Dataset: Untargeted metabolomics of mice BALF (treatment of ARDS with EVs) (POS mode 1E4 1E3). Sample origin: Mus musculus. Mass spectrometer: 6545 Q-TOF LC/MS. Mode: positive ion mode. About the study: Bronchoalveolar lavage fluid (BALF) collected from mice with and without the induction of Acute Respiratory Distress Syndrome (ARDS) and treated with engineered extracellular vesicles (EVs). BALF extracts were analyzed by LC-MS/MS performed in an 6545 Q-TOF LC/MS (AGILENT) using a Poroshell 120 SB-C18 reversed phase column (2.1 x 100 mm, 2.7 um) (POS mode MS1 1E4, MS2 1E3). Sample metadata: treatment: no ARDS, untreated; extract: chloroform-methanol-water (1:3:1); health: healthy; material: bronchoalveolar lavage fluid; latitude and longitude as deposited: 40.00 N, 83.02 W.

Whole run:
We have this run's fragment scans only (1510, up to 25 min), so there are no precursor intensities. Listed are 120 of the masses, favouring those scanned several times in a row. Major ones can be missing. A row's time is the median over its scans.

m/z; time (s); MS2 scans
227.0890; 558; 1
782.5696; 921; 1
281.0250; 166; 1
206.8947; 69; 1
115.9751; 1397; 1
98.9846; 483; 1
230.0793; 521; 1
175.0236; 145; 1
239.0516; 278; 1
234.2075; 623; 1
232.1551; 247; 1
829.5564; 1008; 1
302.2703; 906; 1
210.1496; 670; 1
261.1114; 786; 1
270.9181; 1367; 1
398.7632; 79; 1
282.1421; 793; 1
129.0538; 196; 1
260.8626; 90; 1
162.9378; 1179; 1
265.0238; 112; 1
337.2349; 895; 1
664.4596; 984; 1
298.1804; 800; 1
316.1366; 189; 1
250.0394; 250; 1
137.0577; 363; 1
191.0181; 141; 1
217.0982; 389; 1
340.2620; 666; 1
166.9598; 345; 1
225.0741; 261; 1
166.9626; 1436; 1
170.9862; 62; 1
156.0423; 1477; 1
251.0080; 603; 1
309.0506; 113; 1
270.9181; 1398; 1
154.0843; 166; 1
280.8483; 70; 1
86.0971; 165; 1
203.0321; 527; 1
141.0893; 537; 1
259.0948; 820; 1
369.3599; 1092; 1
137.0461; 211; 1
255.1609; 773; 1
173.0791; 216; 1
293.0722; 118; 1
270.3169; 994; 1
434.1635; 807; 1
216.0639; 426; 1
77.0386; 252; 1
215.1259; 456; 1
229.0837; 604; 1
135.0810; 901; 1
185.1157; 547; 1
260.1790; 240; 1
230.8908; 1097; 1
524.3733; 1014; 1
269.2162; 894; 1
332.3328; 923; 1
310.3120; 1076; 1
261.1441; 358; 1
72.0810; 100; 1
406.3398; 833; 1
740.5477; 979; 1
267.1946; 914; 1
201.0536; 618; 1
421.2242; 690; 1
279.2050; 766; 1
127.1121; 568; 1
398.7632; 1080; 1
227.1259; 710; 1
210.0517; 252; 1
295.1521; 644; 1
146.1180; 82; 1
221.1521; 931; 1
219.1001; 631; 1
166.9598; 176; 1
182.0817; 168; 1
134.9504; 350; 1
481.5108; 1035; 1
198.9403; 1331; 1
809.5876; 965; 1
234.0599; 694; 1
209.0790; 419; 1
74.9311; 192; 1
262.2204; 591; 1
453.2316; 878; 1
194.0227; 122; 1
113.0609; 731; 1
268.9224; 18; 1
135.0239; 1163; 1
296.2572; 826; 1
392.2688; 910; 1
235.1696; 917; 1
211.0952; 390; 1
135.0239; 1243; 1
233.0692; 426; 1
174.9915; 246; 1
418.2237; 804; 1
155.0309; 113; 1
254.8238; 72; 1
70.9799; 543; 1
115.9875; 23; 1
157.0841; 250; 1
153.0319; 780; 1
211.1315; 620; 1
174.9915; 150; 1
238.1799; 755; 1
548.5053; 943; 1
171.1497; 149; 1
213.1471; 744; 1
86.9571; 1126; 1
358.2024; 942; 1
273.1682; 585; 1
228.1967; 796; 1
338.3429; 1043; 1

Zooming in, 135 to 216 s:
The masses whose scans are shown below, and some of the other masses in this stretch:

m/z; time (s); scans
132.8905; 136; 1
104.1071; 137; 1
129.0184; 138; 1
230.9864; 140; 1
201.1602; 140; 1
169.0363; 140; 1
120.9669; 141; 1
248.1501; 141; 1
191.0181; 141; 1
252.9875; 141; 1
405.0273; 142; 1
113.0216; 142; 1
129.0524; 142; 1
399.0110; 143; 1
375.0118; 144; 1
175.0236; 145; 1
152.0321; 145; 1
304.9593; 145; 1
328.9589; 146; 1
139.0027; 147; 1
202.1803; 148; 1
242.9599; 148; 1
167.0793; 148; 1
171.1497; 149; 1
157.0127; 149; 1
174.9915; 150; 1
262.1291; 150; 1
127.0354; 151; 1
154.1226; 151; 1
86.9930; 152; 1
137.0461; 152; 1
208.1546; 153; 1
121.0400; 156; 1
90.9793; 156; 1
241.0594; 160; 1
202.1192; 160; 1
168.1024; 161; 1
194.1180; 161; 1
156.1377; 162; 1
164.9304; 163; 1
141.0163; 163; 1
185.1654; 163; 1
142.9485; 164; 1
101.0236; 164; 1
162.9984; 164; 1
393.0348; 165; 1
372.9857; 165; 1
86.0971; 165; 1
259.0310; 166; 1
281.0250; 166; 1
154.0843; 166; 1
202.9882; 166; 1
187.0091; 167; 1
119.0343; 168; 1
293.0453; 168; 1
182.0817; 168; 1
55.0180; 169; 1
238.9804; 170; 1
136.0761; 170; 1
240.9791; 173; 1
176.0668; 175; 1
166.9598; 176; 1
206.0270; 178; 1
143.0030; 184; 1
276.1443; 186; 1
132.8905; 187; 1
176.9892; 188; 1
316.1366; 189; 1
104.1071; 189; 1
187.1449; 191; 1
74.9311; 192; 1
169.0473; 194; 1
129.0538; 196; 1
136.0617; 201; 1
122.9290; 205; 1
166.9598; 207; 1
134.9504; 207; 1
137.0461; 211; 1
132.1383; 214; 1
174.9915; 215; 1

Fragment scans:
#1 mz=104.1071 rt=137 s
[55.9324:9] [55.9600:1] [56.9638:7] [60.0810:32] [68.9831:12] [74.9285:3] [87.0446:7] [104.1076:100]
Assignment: Tentative composition C5H14NO+.

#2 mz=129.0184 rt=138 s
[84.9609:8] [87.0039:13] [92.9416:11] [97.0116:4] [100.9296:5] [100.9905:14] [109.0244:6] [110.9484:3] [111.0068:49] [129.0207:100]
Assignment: Mass differences fit H2O to 111.0068. Candidate ion formulas, none certain: C5H5O4+, score 0.21. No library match.

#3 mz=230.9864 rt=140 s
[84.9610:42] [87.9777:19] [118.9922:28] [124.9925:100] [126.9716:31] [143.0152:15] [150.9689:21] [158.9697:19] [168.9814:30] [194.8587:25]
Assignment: Likely inorganic or metal-containing ion. Confidence 0.65.

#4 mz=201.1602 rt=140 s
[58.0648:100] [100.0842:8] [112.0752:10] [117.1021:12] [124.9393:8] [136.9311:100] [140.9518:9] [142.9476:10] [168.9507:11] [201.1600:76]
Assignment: Tentative composition C10H21N2O2+. Confidence 0.73.

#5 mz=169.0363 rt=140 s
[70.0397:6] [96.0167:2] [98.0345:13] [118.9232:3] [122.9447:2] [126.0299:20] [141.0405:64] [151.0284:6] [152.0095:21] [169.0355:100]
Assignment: Assigned ions: 141.0405 C4H5N4O2+, 126.0299 C4H4N3O2+, 98.0345 C3H4N3O+. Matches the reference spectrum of Uric acid. Formula C5H4N4O3, ion [M+H]+, structure O=c1[nH]c(=O)c2[nH]c(=O)[nH]c2[nH]1. Belongs to Organoheterocyclic compounds / Imidazopyrimidines.

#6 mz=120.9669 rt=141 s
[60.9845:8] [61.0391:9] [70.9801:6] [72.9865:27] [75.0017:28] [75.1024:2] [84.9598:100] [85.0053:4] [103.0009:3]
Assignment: Likely inorganic or metal-containing ion. Confidence 0.80.

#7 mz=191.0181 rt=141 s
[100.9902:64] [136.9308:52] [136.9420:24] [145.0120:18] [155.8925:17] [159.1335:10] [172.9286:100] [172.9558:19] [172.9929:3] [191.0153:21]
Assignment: Elutes with scan 5, and together they fit one molecule, C5H4N4O3, as [M+H]+ there and [M+Na]+ here. The ion is then C5H4N4NaO3+.

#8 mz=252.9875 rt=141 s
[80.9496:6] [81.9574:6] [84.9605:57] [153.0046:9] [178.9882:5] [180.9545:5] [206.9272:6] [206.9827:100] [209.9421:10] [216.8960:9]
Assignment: Likely inorganic or metal-containing ion. Confidence 0.80.

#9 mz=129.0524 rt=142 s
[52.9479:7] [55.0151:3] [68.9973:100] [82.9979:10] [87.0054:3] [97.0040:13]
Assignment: Tentative composition C4H10NaO3+. This ion alone may not settle the call.

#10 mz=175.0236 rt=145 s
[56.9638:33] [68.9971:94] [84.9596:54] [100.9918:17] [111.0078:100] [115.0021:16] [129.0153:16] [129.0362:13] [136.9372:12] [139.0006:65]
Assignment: Mass differences fit C2H4O2 to 115.0021, CH2O2 + H2O to 111.0078. Tentative composition C6H7O6+. A better scan would help confirm this.

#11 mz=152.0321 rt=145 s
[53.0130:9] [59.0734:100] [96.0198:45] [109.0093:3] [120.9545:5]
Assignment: Tentative composition C5H7NNaO3+. This ion alone may not settle the call.

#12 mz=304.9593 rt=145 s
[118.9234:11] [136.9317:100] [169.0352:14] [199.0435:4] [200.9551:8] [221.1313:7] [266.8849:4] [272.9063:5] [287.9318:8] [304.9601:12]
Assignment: Likely inorganic or metal-containing ion. Confidence 0.65.

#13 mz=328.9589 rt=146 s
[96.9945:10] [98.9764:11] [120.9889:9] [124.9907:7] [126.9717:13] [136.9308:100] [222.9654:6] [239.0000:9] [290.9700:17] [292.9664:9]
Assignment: Likely inorganic or metal-containing ion. Confidence 0.65.

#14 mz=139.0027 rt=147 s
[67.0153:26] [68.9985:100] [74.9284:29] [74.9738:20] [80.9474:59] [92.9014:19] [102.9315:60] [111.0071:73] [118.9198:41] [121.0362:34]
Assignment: Likely inorganic or metal-containing ion. Confidence 0.65.

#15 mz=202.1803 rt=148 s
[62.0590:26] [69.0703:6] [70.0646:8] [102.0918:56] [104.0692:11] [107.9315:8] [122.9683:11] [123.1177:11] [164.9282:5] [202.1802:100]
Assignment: Fragment formulas: 123.1177 C9H15+, 102.0918 C5H12NO+, 70.0646 C4H8N+, 69.0703 C5H9+. Tentative composition C11H24NO2+. Confidence 0.65.
Ranked candidates for C11H23NO2 [M+H]+:
- 0.13 4-Hydroxy-1-(2-hydroxyethyl)-2,2,6,6-tetramethylpiperidine, CC1(C)CC(O)CC(C)(C)N1CCO
- 0.87 other

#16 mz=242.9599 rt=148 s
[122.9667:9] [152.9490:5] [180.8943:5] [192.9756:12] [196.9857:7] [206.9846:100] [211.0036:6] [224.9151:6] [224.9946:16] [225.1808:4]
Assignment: Likely inorganic or metal-containing ion. Confidence 0.65.

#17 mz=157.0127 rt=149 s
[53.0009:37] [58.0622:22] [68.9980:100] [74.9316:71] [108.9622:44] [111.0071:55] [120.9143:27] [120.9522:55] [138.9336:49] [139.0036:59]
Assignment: Mass differences fit CH2O2 to 111.0071. No confident formula. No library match.

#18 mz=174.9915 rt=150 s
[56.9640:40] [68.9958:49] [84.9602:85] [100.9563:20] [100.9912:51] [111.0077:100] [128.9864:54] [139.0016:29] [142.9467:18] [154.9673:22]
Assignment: Mass differences fit CH2O2 to 128.9864, C2H2O3 to 100.9912. No confident formula. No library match.

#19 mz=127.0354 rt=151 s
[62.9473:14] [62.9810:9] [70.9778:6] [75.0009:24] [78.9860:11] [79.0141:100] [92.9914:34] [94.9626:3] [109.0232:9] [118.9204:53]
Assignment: Probably not a sample metabolite as such: magnesium adduct ion, MgC3H7N2O2+. A better scan would help confirm this. Confidence 0.69.

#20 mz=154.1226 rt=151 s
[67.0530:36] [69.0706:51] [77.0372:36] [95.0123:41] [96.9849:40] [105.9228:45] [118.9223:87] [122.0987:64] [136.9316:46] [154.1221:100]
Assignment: The ion is C9H16NO+. A better scan would help confirm this. Some main peaks are unassigned, so the spectrum may be mixed.

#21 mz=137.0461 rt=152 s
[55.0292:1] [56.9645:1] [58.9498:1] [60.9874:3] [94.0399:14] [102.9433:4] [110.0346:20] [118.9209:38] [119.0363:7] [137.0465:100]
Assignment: Mass differences fit HCN to 110.0346, HNCO to 94.0399. Fragments: 110.0346 C4H4N3O+, 94.0399 C4H4N3+. Ion C5H5N4O+, likely [M+H]+ of C5H4N4O; structure open.

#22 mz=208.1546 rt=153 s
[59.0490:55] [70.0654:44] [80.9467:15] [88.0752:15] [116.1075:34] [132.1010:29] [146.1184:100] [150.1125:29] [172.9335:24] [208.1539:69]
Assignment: Tentative composition C9H22NO4+. This spectrum alone may not be enough to confirm it. Confidence 0.80.
Ranked candidates for C9H22NO4 [M]+:
- 0.14 tris(2-hydroxyethyl)-(2-hydroxypropyl)azanium, CC(O)C[N+](CCO)(CCO)CCO
- 0.86 other

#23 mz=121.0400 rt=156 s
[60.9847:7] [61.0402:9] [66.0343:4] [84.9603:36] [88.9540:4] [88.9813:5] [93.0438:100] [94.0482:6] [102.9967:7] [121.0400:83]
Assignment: The ion is C6H5N2O+. This ion alone may not settle the call. Confidence 0.98.

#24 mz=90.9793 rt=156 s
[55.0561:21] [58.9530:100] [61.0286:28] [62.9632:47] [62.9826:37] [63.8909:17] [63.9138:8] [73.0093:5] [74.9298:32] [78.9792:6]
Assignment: Likely inorganic or metal-containing ion. Confidence 0.80.

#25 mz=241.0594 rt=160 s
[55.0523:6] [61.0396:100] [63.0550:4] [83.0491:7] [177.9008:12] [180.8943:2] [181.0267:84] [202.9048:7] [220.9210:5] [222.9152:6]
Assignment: Candidate ion formulas, none certain: C6H14N2O6P+, score 0.51. Top candidate: [M+H]+ of C6H13N2O6P. If C6H14N2O6P+: assigned product ions: 181.0267 C5H10O5P+, 83.0491 C5H7O+. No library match.

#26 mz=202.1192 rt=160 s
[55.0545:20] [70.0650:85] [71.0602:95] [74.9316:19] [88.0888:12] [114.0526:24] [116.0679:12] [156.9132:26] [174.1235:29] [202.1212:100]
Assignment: Mass differences fit CO to 174.1235. Candidate ion formulas, none certain: C8H16N3O3+, score 0.20. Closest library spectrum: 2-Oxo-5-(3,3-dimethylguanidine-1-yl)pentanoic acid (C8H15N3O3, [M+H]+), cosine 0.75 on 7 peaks; too weak to name it.

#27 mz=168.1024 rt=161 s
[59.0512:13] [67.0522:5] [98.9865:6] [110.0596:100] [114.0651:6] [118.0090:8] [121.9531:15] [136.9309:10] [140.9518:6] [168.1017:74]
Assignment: The ion is C9H14NO2+. A better scan would help confirm this. Confidence 0.97.

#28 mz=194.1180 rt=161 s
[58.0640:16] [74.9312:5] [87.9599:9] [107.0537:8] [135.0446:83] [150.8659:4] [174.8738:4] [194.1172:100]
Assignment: Mass differences fit C3H9N to 135.0446. The ion is C11H16NO2+. A better scan would help confirm this. Confidence 0.96.

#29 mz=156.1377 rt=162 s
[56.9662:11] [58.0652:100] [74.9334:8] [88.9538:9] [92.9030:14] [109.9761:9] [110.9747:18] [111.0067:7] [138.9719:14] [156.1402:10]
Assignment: No confident formula. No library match.

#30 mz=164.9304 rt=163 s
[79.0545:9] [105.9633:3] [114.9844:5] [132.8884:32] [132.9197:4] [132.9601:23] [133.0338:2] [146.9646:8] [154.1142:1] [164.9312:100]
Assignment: Likely inorganic or metal-containing ion. Confidence 0.65.

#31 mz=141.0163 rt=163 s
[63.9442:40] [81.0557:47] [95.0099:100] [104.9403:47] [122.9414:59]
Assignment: Mass differences fit CH2O2 to 95.0099. Tentative composition C4H6NaO4+. Some main peaks are unassigned, so the spectrum may be mixed.

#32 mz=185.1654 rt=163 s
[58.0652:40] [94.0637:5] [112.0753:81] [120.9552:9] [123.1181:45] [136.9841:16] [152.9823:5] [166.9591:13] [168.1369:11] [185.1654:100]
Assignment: The ion is C10H21N2O+. A better scan would help confirm this. Confidence 0.98.

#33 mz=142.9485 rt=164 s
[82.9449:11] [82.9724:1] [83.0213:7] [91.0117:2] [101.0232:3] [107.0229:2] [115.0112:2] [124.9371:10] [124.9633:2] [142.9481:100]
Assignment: Mass differences fit H2O to 124.9371. No confident formula. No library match.

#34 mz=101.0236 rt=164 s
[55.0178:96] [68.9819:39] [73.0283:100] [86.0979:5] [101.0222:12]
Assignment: Mass differences fit CO to 73.0283, CH2O2 to 55.0178. Fragments: 73.0283 C3H5O2+, 55.0178 C3H3O+. The ion is C4H5O3+. Confidence 1.00.

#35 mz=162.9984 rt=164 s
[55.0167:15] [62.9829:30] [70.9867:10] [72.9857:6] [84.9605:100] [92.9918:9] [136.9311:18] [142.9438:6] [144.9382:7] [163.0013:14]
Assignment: Likely inorganic or metal-containing ion. Confidence 0.80.

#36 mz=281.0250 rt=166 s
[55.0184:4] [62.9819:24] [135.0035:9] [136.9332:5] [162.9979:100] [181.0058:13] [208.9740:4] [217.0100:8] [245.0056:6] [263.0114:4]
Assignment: Candidate ion formulas, none certain: C7H9N2O10+, score 0.28; C9H14O6PS+, score 0.13. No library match.

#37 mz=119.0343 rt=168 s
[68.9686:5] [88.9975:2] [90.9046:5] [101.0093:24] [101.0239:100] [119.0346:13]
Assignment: Mass differences fit H2O to 101.0239. Tentatively Succinic acid, O=C(O)CCC(=O)O (C4H6O4, [M+H]+). Confidence 0.68.
Ranked candidates for C4H6O4 [M+H]+:
- 0.68 Succinic acid, O=C(O)CCC(=O)O
- 0.05 Methylmalonic acid, CC(C(=O)O)C(=O)O
- 0.03 3-Methoxy-3-oxopropanoic acid, COC(=O)CC(=O)O
- 0.24 other

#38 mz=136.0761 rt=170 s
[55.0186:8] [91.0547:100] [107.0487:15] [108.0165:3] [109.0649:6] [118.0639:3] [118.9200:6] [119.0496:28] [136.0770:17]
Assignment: Assigned ions: 119.0496 C8H7O+, 107.0487 C7H7O+, 91.0547 C7H7+, 55.0186 C3H3O+. The ion is C8H10NO+. Possibly formed in the source. Confidence 1.00.

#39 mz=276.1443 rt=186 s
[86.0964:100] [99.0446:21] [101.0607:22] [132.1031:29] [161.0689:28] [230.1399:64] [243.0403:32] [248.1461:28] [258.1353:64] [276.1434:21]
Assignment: Peaks explained: 230.1399 C11H20NO4+, 101.0607 C5H9O2+, 86.0964 C5H12N+. The ion is C12H22NO6+. Confidence 0.93. Class: Carboxylic acids and derivatives.

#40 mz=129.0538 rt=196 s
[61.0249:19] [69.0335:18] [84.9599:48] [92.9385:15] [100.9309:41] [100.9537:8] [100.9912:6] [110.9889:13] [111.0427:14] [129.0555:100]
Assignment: Mass differences fit H2O to 111.0427. No confident formula. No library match.

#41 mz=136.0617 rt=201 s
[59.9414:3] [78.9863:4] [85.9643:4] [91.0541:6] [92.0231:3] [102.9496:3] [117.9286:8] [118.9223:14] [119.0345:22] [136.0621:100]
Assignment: Mass differences fit NH3 to 119.0345. Tentative composition C5H6N5+.

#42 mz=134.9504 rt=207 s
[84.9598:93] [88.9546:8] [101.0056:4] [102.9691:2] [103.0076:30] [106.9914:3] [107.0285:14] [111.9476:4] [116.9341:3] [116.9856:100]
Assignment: Likely inorganic or metal-containing ion. Confidence 0.80.

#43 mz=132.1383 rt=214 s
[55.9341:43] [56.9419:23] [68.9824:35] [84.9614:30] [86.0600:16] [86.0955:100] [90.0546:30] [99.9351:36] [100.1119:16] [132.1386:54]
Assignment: Mass differences fit CH4O to 100.1119, C2H6O to 86.0955. No confident formula. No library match.

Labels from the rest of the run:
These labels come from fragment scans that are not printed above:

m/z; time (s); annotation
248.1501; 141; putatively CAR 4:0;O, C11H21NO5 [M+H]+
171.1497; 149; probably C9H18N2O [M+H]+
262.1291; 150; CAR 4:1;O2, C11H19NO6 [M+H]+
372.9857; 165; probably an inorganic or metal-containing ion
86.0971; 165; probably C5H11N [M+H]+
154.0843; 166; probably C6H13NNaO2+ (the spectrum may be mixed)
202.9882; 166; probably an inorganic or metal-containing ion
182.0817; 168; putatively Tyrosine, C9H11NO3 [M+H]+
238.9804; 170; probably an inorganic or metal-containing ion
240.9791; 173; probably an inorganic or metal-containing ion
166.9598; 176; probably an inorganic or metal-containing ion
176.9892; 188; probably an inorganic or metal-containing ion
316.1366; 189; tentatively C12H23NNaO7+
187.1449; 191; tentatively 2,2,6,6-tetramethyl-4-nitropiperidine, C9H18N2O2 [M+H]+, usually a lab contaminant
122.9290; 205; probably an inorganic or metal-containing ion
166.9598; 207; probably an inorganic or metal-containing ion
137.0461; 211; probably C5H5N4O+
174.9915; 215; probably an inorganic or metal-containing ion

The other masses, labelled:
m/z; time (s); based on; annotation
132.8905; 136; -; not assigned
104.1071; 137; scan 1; tentatively C5H14NO+
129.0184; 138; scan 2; not assigned
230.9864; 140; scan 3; probably an inorganic or metal-containing ion
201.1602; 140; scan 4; tentatively C10H21N2O2+
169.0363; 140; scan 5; putatively Uric acid, C5H4N4O3 [M+H]+
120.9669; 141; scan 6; probably an inorganic or metal-containing ion
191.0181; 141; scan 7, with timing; probably [M+Na]+ of the molecule that gives 169.0363 (putatively Uric acid)
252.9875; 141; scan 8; probably an inorganic or metal-containing ion
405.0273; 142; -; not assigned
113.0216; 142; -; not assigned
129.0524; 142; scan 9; tentatively C4H10NaO3+
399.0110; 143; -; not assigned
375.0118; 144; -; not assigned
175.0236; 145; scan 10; tentatively C6H7O6+
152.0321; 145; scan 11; tentatively C5H7NNaO3+
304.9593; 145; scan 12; probably an inorganic or metal-containing ion
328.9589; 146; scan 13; probably an inorganic or metal-containing ion
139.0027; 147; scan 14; probably an inorganic or metal-containing ion
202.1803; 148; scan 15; tentatively C11H24NO2+
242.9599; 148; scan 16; probably an inorganic or metal-containing ion
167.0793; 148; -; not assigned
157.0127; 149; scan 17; not assigned
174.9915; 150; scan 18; not assigned
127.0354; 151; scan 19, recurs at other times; probably a magnesium adduct ion (perhaps background, or a peak's tail)
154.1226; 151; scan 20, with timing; probably [M+H-NH3]+ of the molecule that gives 171.1497 (C9H18N2O)
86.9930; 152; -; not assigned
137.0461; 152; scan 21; probably C5H4N4O [M+H]+
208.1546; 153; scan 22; tentatively C9H22NO4+
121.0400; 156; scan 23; probably C6H5N2O+
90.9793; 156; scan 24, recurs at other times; probably an inorganic or metal-containing ion (perhaps background, or a peak's tail)
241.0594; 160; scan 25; not assigned
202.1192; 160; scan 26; not assigned
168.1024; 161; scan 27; probably C9H14NO2+
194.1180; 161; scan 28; probably C11H16NO2+
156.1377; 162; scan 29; not assigned
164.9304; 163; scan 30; probably an inorganic or metal-containing ion
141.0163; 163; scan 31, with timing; probably [M+Na]+ of the molecule that gives 119.0343 (tentatively Succinic acid)
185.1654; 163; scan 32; probably C10H21N2O+
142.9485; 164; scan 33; not assigned
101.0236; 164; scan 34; C4H5O3+
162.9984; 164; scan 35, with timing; probably [M+2Na-H]+ of the molecule that gives 119.0343 (tentatively Succinic acid)
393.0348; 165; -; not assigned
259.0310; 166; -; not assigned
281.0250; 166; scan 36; not assigned
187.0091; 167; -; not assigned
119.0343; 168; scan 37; tentatively Succinic acid, C4H6O4 [M+H]+
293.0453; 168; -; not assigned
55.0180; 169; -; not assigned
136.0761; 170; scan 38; C8H10NO+
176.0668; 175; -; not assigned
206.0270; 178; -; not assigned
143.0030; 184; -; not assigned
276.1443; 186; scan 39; C12H22NO6+
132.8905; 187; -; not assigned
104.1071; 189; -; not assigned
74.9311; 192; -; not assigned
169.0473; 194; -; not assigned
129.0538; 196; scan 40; not assigned
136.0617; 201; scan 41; tentatively C5H6N5+
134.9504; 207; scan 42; probably an inorganic or metal-containing ion
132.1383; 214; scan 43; not assigned

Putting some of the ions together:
- At 140 s, 2 masses probably come from one molecule, putatively Uric acid (C5H4N4O3): 169.0363 [M+H]+ and 191.0181 [M+Na]+.
- At 149 s, 2 masses probably come from one molecule, C9H18N2O: 171.1497 [M+H]+ and 154.1226 [M+H-NH3]+.
- At 168 s, 3 masses probably come from one molecule, tentatively Succinic acid (C4H6O4): 119.0343 [M+H]+, 141.0163 [M+Na]+ and 162.9984 [M+2Na-H]+.